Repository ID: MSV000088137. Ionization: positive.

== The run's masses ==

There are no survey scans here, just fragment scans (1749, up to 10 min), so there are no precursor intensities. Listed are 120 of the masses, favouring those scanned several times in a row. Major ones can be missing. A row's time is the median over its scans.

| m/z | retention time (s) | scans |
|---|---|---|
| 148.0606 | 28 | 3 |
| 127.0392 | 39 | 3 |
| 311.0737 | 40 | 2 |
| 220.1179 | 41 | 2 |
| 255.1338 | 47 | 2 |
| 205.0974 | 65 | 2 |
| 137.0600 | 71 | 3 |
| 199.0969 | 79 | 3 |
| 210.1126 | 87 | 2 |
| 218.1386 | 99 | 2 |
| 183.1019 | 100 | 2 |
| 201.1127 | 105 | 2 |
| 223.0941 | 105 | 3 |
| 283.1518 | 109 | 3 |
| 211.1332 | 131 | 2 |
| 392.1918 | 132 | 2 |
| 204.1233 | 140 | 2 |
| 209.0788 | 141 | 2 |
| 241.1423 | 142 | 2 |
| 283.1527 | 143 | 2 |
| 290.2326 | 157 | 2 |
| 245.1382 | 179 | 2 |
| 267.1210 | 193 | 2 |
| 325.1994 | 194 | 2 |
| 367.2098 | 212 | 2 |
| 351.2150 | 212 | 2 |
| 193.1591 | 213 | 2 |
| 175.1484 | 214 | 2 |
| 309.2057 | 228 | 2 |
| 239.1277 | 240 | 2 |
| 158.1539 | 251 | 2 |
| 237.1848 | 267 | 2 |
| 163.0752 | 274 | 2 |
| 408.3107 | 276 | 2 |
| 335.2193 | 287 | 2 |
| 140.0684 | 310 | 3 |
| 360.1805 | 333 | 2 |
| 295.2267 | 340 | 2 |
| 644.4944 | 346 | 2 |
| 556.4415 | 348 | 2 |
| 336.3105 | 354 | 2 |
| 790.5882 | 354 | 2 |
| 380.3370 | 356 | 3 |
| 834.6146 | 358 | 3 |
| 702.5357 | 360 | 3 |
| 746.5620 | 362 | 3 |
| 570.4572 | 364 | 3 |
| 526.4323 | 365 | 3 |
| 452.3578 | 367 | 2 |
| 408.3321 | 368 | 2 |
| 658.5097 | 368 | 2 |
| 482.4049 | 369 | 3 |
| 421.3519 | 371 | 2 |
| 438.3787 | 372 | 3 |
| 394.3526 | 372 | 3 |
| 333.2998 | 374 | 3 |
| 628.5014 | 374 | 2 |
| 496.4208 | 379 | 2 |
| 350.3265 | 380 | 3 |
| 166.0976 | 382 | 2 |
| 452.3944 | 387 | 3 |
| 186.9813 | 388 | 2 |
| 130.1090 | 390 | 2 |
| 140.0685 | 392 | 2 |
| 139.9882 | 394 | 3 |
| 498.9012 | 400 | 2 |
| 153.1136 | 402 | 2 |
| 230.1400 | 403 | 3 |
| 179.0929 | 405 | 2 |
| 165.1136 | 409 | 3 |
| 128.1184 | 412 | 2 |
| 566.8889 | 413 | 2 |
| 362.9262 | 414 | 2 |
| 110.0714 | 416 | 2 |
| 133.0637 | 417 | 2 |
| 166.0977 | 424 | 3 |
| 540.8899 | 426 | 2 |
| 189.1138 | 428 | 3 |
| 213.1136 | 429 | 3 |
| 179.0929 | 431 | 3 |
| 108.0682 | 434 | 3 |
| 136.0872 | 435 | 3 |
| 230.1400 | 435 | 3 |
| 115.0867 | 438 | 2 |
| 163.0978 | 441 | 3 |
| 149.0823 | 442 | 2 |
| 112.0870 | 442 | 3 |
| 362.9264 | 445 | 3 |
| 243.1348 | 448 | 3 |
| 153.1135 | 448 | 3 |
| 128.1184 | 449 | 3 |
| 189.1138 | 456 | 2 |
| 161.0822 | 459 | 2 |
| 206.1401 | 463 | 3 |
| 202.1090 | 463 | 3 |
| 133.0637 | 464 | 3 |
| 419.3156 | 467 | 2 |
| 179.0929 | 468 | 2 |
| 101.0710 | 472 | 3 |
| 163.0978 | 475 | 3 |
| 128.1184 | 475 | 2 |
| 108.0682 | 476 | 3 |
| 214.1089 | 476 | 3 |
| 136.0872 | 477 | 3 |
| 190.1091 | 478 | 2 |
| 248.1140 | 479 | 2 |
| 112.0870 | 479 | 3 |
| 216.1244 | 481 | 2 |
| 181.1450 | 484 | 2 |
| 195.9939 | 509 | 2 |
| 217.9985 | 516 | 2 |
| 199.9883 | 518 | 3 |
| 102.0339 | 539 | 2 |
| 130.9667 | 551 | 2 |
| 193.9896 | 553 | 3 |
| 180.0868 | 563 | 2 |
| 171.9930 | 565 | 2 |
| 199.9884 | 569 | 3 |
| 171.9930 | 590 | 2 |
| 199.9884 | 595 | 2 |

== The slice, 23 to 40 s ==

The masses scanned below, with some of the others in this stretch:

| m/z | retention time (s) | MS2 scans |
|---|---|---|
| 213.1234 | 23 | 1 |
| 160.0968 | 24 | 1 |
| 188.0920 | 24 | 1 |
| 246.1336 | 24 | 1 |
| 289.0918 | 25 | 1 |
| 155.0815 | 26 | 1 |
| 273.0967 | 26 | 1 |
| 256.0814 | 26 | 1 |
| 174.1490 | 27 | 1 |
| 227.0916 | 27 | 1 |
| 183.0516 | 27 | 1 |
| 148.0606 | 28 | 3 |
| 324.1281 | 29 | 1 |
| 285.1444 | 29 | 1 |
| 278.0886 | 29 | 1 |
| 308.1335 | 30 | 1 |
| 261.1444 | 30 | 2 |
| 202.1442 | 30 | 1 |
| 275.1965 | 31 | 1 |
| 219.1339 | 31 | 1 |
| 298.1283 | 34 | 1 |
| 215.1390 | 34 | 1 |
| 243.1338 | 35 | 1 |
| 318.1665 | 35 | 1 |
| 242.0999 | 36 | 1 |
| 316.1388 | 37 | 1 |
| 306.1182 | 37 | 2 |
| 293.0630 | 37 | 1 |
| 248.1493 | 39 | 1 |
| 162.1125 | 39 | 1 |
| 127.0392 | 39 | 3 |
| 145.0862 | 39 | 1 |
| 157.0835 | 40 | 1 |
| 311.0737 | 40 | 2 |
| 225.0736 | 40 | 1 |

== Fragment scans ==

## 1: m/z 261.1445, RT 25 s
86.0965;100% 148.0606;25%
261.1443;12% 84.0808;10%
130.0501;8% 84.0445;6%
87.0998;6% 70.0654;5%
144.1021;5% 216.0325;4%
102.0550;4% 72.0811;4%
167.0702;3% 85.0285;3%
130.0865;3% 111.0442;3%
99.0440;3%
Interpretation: Level 3: C11H20N2O5 | [M+H]+ | Leu-Glu or isomer | C(CCC(=O)O)(NC(=O)C(N)CC(C)C)C(=O)O. Class: Organic acids and derivatives > Carboxylic acids and derivatives.
Fragment ions:
  70.0654 C4H8N+
  72.0811 C4H10N+
  84.0445 C4H6NO+
  84.0808 C5H10N+
  85.0285 C4H5O2+
  86.0965 C5H12N+
  102.0550 C4H8NO2+
  130.0501 C5H8NO3+
  130.0865 C6H12NO2+
  148.0606 C5H10NO4+
  261.1443 C11H21N2O5+ (precursor)

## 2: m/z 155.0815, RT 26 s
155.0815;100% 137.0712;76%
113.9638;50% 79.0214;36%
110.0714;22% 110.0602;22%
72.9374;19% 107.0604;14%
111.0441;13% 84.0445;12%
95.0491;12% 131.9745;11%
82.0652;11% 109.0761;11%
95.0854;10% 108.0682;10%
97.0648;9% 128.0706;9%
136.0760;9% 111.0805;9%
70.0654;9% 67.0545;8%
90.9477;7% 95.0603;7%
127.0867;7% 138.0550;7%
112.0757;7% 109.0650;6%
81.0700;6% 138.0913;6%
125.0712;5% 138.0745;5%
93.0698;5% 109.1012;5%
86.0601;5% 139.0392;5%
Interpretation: Ion formula C7H11N2O2+; adduct and structure open. Confidence 0.99.
Fragment ions:
  67.0545 C5H7+ loss of C2H4N2O2
  70.0654 C4H8N+ loss of C3H3NO2
  81.0700 C6H9+ loss of CH2N2O2
  82.0652 C5H8N+ loss of C2H3NO2
  84.0445 C4H6NO+ loss of C3H5NO
  86.0601 C4H8NO+ loss of C3H3NO
  95.0491 C6H7O+ loss of CH4N2O
  95.0603 C5H7N2+ loss of C2H4O2
  97.0648 C6H9O+ loss of CH2N2O
  107.0604 C6H7N2+ loss of CH4O2
  108.0682 C6H8N2+•
  109.0761 C6H9N2+ loss of CH2O2
  110.0602 C6H8NO+ loss of CH3NO
  111.0441 C6H7O2+ loss of CH4N2
  125.0712 C6H9N2O+ loss of CH2O
  127.0867 C6H11N2O+ loss of CO
  128.0706 C6H10NO2+ loss of HCN
  137.0712 C7H9N2O+ loss of H2O
  138.0550 C7H8NO2+ loss of NH3
  155.0815 C7H11N2O2+ (precursor)

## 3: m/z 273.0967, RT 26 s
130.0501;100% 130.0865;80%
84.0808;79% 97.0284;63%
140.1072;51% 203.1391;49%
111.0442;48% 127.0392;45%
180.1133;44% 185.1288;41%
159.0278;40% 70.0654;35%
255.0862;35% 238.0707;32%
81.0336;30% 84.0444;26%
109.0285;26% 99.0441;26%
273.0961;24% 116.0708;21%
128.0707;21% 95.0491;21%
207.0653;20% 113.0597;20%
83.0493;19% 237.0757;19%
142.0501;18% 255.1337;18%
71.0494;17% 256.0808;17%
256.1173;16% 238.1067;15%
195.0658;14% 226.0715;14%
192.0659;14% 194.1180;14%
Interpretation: Mass differences fit H2O to 255.0862, 2 H2O to 237.0757, C6H10O4 to 127.0392, C6H10O5 to 111.0442. Low-mass fragments fit 142.0501 C6H8NO3+, 130.0865 C6H12NO2+, 130.0501 C5H8NO3+, 128.0707 C6H10NO2+, 127.0392 C6H7O3+, 116.0708 C5H10NO2+, 113.0597 C6H9O2+, 111.0442 C6H7O2+, 109.0285 C6H5O2+, 99.0441 C5H7O2+, 97.0284 C5H5O2+, 95.0491 C6H7O+, 84.0808 C5H10N+, 84.0444 C4H6NO+, 83.0493 C5H7O+, 81.0336 C5H5O+, 71.0494 C4H7O+, 70.0654 C4H8N+.

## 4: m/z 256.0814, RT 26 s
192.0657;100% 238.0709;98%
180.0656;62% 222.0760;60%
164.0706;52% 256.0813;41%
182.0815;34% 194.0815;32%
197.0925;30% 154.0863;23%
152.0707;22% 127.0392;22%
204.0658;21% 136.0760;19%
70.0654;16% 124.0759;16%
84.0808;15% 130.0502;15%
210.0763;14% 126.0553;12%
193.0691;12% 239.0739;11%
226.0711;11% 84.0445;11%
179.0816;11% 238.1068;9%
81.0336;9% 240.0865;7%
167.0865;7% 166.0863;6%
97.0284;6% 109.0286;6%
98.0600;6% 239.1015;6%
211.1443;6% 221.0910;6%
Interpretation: Ion formula C11H14NO6+; adduct and structure open. Confidence 0.99.
Fragment ions:
  70.0654 C4H8N+
  81.0336 C5H5O+
  84.0445 C4H6NO+
  84.0808 C5H10N+
  97.0284 C5H5O2+
  98.0600 C5H8NO+
  109.0286 C6H5O2+
  124.0759 C7H10NO+
  126.0553 C6H8NO2+
  127.0392 C6H7O3+
  130.0502 C5H8NO3+
  136.0760 C8H10NO+
  152.0707 C8H10NO2+
  154.0863 C8H12NO2+
  164.0706 C9H10NO2+ loss of C2H4O4
  166.0863 C9H12NO2+ loss of C2H2O4
  180.0656 C9H10NO3+ loss of C2H4O3
  182.0815 C9H12NO3+ loss of C2H2O3
  192.0657 C10H10NO3+ loss of CH2O2 + H2O
  194.0815 C10H12NO3+ loss of CH2O3
  210.0763 C10H12NO4+ loss of CH2O2
  226.0711 C10H12NO5+ loss of CH2O
  238.0709 C11H12NO5+ loss of H2O
  256.0813 C11H14NO6+ (precursor)

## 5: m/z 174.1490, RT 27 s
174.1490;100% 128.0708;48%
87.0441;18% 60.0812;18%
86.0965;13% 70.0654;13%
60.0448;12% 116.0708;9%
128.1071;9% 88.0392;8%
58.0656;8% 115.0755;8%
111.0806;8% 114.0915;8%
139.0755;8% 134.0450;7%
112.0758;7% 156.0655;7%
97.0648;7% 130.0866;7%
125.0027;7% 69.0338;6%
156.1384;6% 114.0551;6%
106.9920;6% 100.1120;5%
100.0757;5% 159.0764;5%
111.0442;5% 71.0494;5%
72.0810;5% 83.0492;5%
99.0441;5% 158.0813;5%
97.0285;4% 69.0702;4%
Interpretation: Ion formula probably C9H20NO2+. Confidence 0.78.
Fragment ions:
  58.0656 C3H8N+
  60.0448 C2H6NO+
  60.0812 C3H10N+
  69.0338 C4H5O+
  69.0702 C5H9+
  70.0654 C4H8N+
  71.0494 C4H7O+
  72.0810 C4H10N+
  83.0492 C5H7O+
  86.0965 C5H12N+ loss of C4H8O2
  87.0441 C4H7O2+ loss of C5H13N
  88.0392 C3H6NO2+ loss of C6H14
  97.0648 C6H9O+
  100.0757 C5H10NO+ loss of C4H10O
  100.1120 C6H14N+ loss of C3H6O2
  111.0806 C7H11O+
  112.0758 C6H10NO+
  114.0915 C6H12NO+ loss of C3H8O
  115.0755 C6H11O2+ loss of C3H9N
  116.0708 C5H10NO2+ loss of C4H10
  128.1071 C7H14NO+ loss of C2H6O
  130.0866 C6H12NO2+ loss of C3H8
  156.1384 C9H18NO+ loss of H2O
  174.1490 C9H20NO2+ (precursor)

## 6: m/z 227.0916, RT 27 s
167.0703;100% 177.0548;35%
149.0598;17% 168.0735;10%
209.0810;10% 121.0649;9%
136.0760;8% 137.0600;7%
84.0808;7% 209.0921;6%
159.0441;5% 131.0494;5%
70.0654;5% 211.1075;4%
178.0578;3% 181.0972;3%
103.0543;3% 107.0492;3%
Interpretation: C11H15O5+; most likely C11H14O5 as [M+H]+. No structure assigned. Confidence 0.96.
Fragment ions:
  121.0649 C8H9O+
  131.0494 C9H7O+
  137.0600 C8H9O2+ loss of C3H6O3
  149.0598 C9H9O2+ loss of C2H6O3
  159.0441 C10H7O2+
  167.0703 C9H11O3+ loss of C2H4O2
  177.0548 C10H9O3+
  209.0810 C11H13O4+ loss of H2O

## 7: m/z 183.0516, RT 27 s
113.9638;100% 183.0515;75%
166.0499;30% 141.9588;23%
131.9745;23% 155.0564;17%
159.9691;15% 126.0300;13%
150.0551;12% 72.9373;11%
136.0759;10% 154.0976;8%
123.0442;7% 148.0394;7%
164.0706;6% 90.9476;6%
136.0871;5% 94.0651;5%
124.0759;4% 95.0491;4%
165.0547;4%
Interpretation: Ion formula probably C6H7N4O3+. Some main peaks are unassigned, so the spectrum may be mixed.

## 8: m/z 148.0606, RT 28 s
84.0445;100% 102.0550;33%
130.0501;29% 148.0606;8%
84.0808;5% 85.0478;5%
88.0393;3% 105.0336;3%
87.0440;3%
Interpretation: C5H9NO4, seen as [M+H]+. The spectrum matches glutamic acid, NC(CCC(=O)O)C(=O)O (MSI level 2). Class: Carboxylic acids and derivatives.
Fragment ions:
  84.0445 C4H6NO+ loss of CH2O2 + H2O
  102.0550 C4H8NO2+ loss of CH2O2
  130.0501 C5H8NO3+ loss of H2O
  148.0606 C5H10NO4+ (precursor)

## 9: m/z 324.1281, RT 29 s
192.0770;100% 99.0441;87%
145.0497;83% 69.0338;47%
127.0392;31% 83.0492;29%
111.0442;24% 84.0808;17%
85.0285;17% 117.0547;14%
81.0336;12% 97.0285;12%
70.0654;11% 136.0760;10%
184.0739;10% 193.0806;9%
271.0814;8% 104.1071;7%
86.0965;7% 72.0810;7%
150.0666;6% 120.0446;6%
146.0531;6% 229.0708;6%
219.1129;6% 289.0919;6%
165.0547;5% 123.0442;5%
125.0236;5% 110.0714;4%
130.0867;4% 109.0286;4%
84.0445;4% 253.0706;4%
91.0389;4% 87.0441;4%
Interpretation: Ion formula probably C12H22NO9+. Confidence 0.58.
Fragment ions:
  69.0338 C4H5O+
  81.0336 C5H5O+
  83.0492 C5H7O+
  85.0285 C4H5O2+
  97.0285 C5H5O2+
  99.0441 C5H7O2+
  109.0286 C6H5O2+
  111.0442 C6H7O2+
  117.0547 C5H9O3+
  123.0442 C7H7O2+
  125.0236 C6H5O3+
  127.0392 C6H7O3+
  145.0497 C6H9O4+
  165.0547 C9H9O3+
  229.0708 C10H13O6+
  271.0814 C12H15O7+ loss of 2 H2O + NH3
  289.0919 C12H17O8+ loss of H2O + NH3

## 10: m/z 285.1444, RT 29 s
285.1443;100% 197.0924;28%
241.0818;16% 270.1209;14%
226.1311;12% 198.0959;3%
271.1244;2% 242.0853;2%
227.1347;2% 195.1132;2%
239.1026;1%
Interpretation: C13H20N2O5, seen as [M+H]+. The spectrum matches Palythene, CC=CNC1=C(OC)C(=NCC(=O)O)CC(O)(CO)C1 (MSI level 2). Alternative with the same formula: CCC=NC1=C(OC)C(=NCC(=O)O)CC(O)(CO)C1. Compound class: Organic acids and derivatives / Carboxylic acids and derivatives.
Fragment ions:
  195.1132 C10H15N2O2+ loss of C3H6O3
  197.0924 C9H13N2O3+ loss of C4H8O2
  226.1311 C11H18N2O3+•
  239.1026 C11H15N2O4+ loss of C2H6O
  241.0818 C10H13N2O5+ loss of C3H8
  270.1209 C12H18N2O5+•
  285.1443 C13H21N2O5+ (precursor)

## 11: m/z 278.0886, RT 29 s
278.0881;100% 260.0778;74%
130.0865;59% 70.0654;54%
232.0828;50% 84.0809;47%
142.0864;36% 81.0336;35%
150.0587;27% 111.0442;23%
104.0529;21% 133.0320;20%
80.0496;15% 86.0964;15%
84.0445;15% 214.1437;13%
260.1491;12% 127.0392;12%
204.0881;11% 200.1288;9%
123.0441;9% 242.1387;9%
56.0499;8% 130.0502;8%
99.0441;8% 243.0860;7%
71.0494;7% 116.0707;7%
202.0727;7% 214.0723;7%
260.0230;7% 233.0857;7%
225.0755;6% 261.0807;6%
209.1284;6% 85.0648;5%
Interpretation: Mass differences fit H2O to 260.0778, CH2O2 to 232.0828, C2H2O3 to 204.0881. Low-mass fragments fit 142.0864 C7H12NO2+, 130.0865 C6H12NO2+, 130.0502 C5H8NO3+, 127.0392 C6H7O3+, 123.0441 C7H7O2+, 116.0707 C5H10NO2+, 111.0442 C6H7O2+, 99.0441 C5H7O2+, 86.0964 C5H12N+, 85.0648 C5H9O+, 84.0809 C5H10N+, 84.0445 C4H6NO+, 81.0336 C5H5O+, 80.0496 C5H6N+, 71.0494 C4H7O+, 70.0654 C4H8N+, 56.0499 C3H6N+. Tentative formulas, best first: C11H20NO3S2+, score 0.12.

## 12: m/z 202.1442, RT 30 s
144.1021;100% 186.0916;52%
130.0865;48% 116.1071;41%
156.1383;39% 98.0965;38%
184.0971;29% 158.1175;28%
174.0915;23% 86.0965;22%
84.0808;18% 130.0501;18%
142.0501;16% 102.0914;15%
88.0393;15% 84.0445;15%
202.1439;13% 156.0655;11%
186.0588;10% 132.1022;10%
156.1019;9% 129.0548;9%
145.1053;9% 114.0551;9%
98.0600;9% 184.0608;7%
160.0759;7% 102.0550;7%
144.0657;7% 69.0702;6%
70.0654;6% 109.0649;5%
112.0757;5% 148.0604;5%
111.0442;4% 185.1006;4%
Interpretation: C10H20NO3+; most likely C10H19NO3 as [M+H]+. No structure assigned. Confidence 0.95. Class: Carboxylic acids and derivatives.
Possible structures for C10H19NO3 [M+H]+ (probability):
  CC(=O)CCNC(CC(C)C)C(=O)O (in silico) 13%
  CC(=O)CC(C)NC(C(=O)O)C(C)C 7%
  something else 80%
Fragment ions:
  69.0702 C5H9+
  70.0654 C4H8N+
  84.0445 C4H6NO+
  84.0808 C5H10N+
  86.0965 C5H12N+
  88.0393 C3H6NO2+
  98.0600 C5H8NO+
  98.0965 C6H12N+
  102.0550 C4H8NO2+
  102.0914 C5H12NO+
  109.0649 C7H9O+
  111.0442 C6H7O2+
  112.0757 C6H10NO+ loss of C4H10O2
  114.0551 C5H8NO2+ loss of C5H12O
  116.1071 C6H14NO+ loss of C4H6O2
  129.0548 C6H9O3+ loss of C4H11N
  130.0501 C5H8NO3+ loss of C5H12
  130.0865 C6H12NO2+ loss of C4H8O
  132.1022 C6H14NO2+ loss of C4H6O
  144.0657 C6H10NO3+ loss of C4H10
  144.1021 C7H14NO2+ loss of C3H6O
  156.1019 C8H14NO2+ loss of C2H6O
  156.1383 C9H18NO+ loss of CH2O2
  158.1175 C8H16NO2+ loss of C2H4O
  202.1439 C10H20NO3+ (precursor)

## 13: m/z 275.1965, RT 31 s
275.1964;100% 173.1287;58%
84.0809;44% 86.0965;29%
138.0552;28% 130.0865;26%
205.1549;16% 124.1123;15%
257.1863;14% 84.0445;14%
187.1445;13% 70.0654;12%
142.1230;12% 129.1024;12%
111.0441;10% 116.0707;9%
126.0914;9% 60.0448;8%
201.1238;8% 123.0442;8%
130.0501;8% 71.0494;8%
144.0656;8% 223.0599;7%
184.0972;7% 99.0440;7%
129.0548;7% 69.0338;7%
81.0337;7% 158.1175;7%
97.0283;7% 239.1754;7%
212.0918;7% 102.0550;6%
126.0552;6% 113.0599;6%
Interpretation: C13H27N2O4+; most likely C13H26N2O4 as [M+H]+. No structure assigned. Confidence 0.90. Class: Carboxylic acids and derivatives.
Fragment ions:
  60.0448 C2H6NO+
  69.0338 C4H5O+
  70.0654 C4H8N+
  71.0494 C4H7O+
  81.0337 C5H5O+
  84.0445 C4H6NO+
  84.0809 C5H10N+
  86.0965 C5H12N+
  97.0283 C5H5O2+
  99.0440 C5H7O2+
  102.0550 C4H8NO2+
  111.0441 C6H7O2+
  113.0599 C6H9O2+
  116.0707 C5H10NO2+
  123.0442 C7H7O2+
  124.1123 C8H14N+
  126.0552 C6H8NO2+
  126.0914 C7H12NO+
  129.0548 C6H9O3+
  129.1024 C6H13N2O+
  130.0501 C5H8NO3+
  130.0865 C6H12NO2+
  138.0552 C7H8NO2+
  142.1230 C8H16NO+
  144.0656 C6H10NO3+
  158.1175 C8H16NO2+
  173.1287 C8H17N2O2+
  187.1445 C9H19N2O2+ loss of C4H8O2
  201.1238 C9H17N2O3+ loss of C4H10O
  205.1549 C9H21N2O3+ loss of C4H6O
  239.1754 C13H23N2O2+ loss of 2 H2O
  257.1863 C13H25N2O3+ loss of H2O
  275.1964 C13H27N2O4+ (precursor)

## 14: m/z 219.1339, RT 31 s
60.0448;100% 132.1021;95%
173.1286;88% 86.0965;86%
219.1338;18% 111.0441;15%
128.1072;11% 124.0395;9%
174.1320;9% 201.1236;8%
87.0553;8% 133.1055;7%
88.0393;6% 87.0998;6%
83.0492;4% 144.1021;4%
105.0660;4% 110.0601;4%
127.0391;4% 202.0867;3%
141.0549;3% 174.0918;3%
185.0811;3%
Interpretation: Putatively Serylleucine (C9H18N2O4, [M+H]+): CC(C)CC(NC(=O)C(N)CO)C(=O)O Ambiguous: Ser-Ile (CCC(C)C(NC(=O)C(N)CO)C(=O)O) fits too. Compound class: Organic acids and derivatives > Carboxylic acids and derivatives.
Fragment ions:
  60.0448 C2H6NO+
  86.0965 C5H12N+
  87.0553 C3H7N2O+
  105.0660 C3H9N2O2+
  128.1072 C7H14NO+ loss of C2H5NO3
  132.1021 C6H14NO2+ loss of C3H5NO2
  144.1021 C7H14NO2+ loss of C2H5NO2
  173.1286 C8H17N2O2+ loss of CH2O2
  201.1236 C9H17N2O3+ loss of H2O
  219.1338 C9H19N2O4+ (precursor)

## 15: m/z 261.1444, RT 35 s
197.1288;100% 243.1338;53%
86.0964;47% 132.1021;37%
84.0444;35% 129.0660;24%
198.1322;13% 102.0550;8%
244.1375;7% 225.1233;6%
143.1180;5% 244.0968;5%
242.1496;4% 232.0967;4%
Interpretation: C11H21N2O5+; most likely C11H20N2O5 as [M+H]+. No structure assigned. Confidence 0.98. Class: Carboxylic acids and derivatives.
Possible structures for C11H20N2O5 [M+H]+ (probability):
  glutamylisoleucine, CCC(C)C(NC(=O)C(N)CCC(=O)O)C(=O)O 43%
  Glu-Leu, CC(C)CC(NC(=O)C(N)CCC(=O)O)C(=O)O 3%
  gamma-Glu-Ile, CCC(C)C(NC(=O)CCC(N)C(=O)O)C(=O)O 3%
  something else 51%
Fragment ions:
  84.0444 C4H6NO+
  86.0964 C5H12N+
  102.0550 C4H8NO2+
  129.0660 C5H9N2O2+
  132.1021 C6H14NO2+
  143.1180 C7H15N2O+
  197.1288 C10H17N2O2+ loss of CH2O2 + H2O
  225.1233 C11H17N2O3+ loss of 2 H2O
  243.1338 C11H19N2O4+ loss of H2O

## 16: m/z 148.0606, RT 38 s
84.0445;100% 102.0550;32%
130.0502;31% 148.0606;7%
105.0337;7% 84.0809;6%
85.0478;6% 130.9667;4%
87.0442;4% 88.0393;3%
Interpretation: Level 2: glutamic acid | C5H9NO4 | [M+H]+ | NC(CCC(=O)O)C(=O)O. (Organic acids and derivatives > Carboxylic acids and derivatives).
Fragment ions:
  84.0445 C4H6NO+ loss of CH2O2 + H2O
  102.0550 C4H8NO2+ loss of CH2O2
  130.0502 C5H8NO3+ loss of H2O
  148.0606 C5H10NO4+ (precursor)

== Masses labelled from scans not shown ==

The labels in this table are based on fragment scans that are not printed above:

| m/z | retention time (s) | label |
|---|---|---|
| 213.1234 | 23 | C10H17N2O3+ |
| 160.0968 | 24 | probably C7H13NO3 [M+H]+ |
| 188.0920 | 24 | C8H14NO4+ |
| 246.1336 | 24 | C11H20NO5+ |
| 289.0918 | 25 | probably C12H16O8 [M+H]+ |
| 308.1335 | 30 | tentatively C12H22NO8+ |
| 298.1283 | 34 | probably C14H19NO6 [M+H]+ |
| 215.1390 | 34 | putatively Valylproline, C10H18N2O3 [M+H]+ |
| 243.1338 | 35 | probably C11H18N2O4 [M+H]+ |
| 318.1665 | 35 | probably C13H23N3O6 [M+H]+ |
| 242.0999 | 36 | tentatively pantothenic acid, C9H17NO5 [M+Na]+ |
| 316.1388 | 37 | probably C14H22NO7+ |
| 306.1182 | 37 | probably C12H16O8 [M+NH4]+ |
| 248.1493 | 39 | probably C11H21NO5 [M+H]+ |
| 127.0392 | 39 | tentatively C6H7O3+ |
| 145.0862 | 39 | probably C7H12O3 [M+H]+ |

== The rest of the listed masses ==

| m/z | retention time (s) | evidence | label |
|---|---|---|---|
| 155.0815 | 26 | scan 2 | C7H11N2O2+ |
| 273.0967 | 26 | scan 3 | unknown |
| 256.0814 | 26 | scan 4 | C11H14NO6+ |
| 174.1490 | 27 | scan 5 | tentatively C9H20NO2+ |
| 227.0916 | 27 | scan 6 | probably C11H14O5 [M+H]+ |
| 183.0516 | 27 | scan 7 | tentatively C6H7N4O3+ (the spectrum may be mixed) |
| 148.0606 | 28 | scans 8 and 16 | putatively glutamic acid, C5H9NO4 [M+H]+ |
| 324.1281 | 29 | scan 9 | tentatively C12H22NO9+ |
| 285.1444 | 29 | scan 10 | putatively Palythene or an isomer, C13H20N2O5 [M+H]+ |
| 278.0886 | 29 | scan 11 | unknown |
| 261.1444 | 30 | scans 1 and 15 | tentatively Leu-Glu or an isomer, C11H20N2O5 [M+H]+ |
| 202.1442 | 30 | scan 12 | probably C10H19NO3 [M+H]+ |
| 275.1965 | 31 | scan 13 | probably C13H26N2O4 [M+H]+ |
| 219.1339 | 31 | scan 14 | putatively Serylleucine or an isomer, C9H18N2O4 [M+H]+ |
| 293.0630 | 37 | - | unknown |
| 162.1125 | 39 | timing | probably [M+NH4]+ of the molecule that gives 145.0862 (C7H12O3) |
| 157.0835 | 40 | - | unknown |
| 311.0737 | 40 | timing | probably [M+Na]+ of the molecule that gives 306.1182 (C12H16O8) |
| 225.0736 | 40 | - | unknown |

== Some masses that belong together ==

- At 37 s, 2 masses probably come from one molecule, C12H16O8: 306.1182 [M+NH4]+ and 311.0737 [M+Na]+.
- At 39 s, 2 masses probably come from one molecule, C7H12O3: 145.0862 [M+H]+ and 162.1125 [M+NH4]+.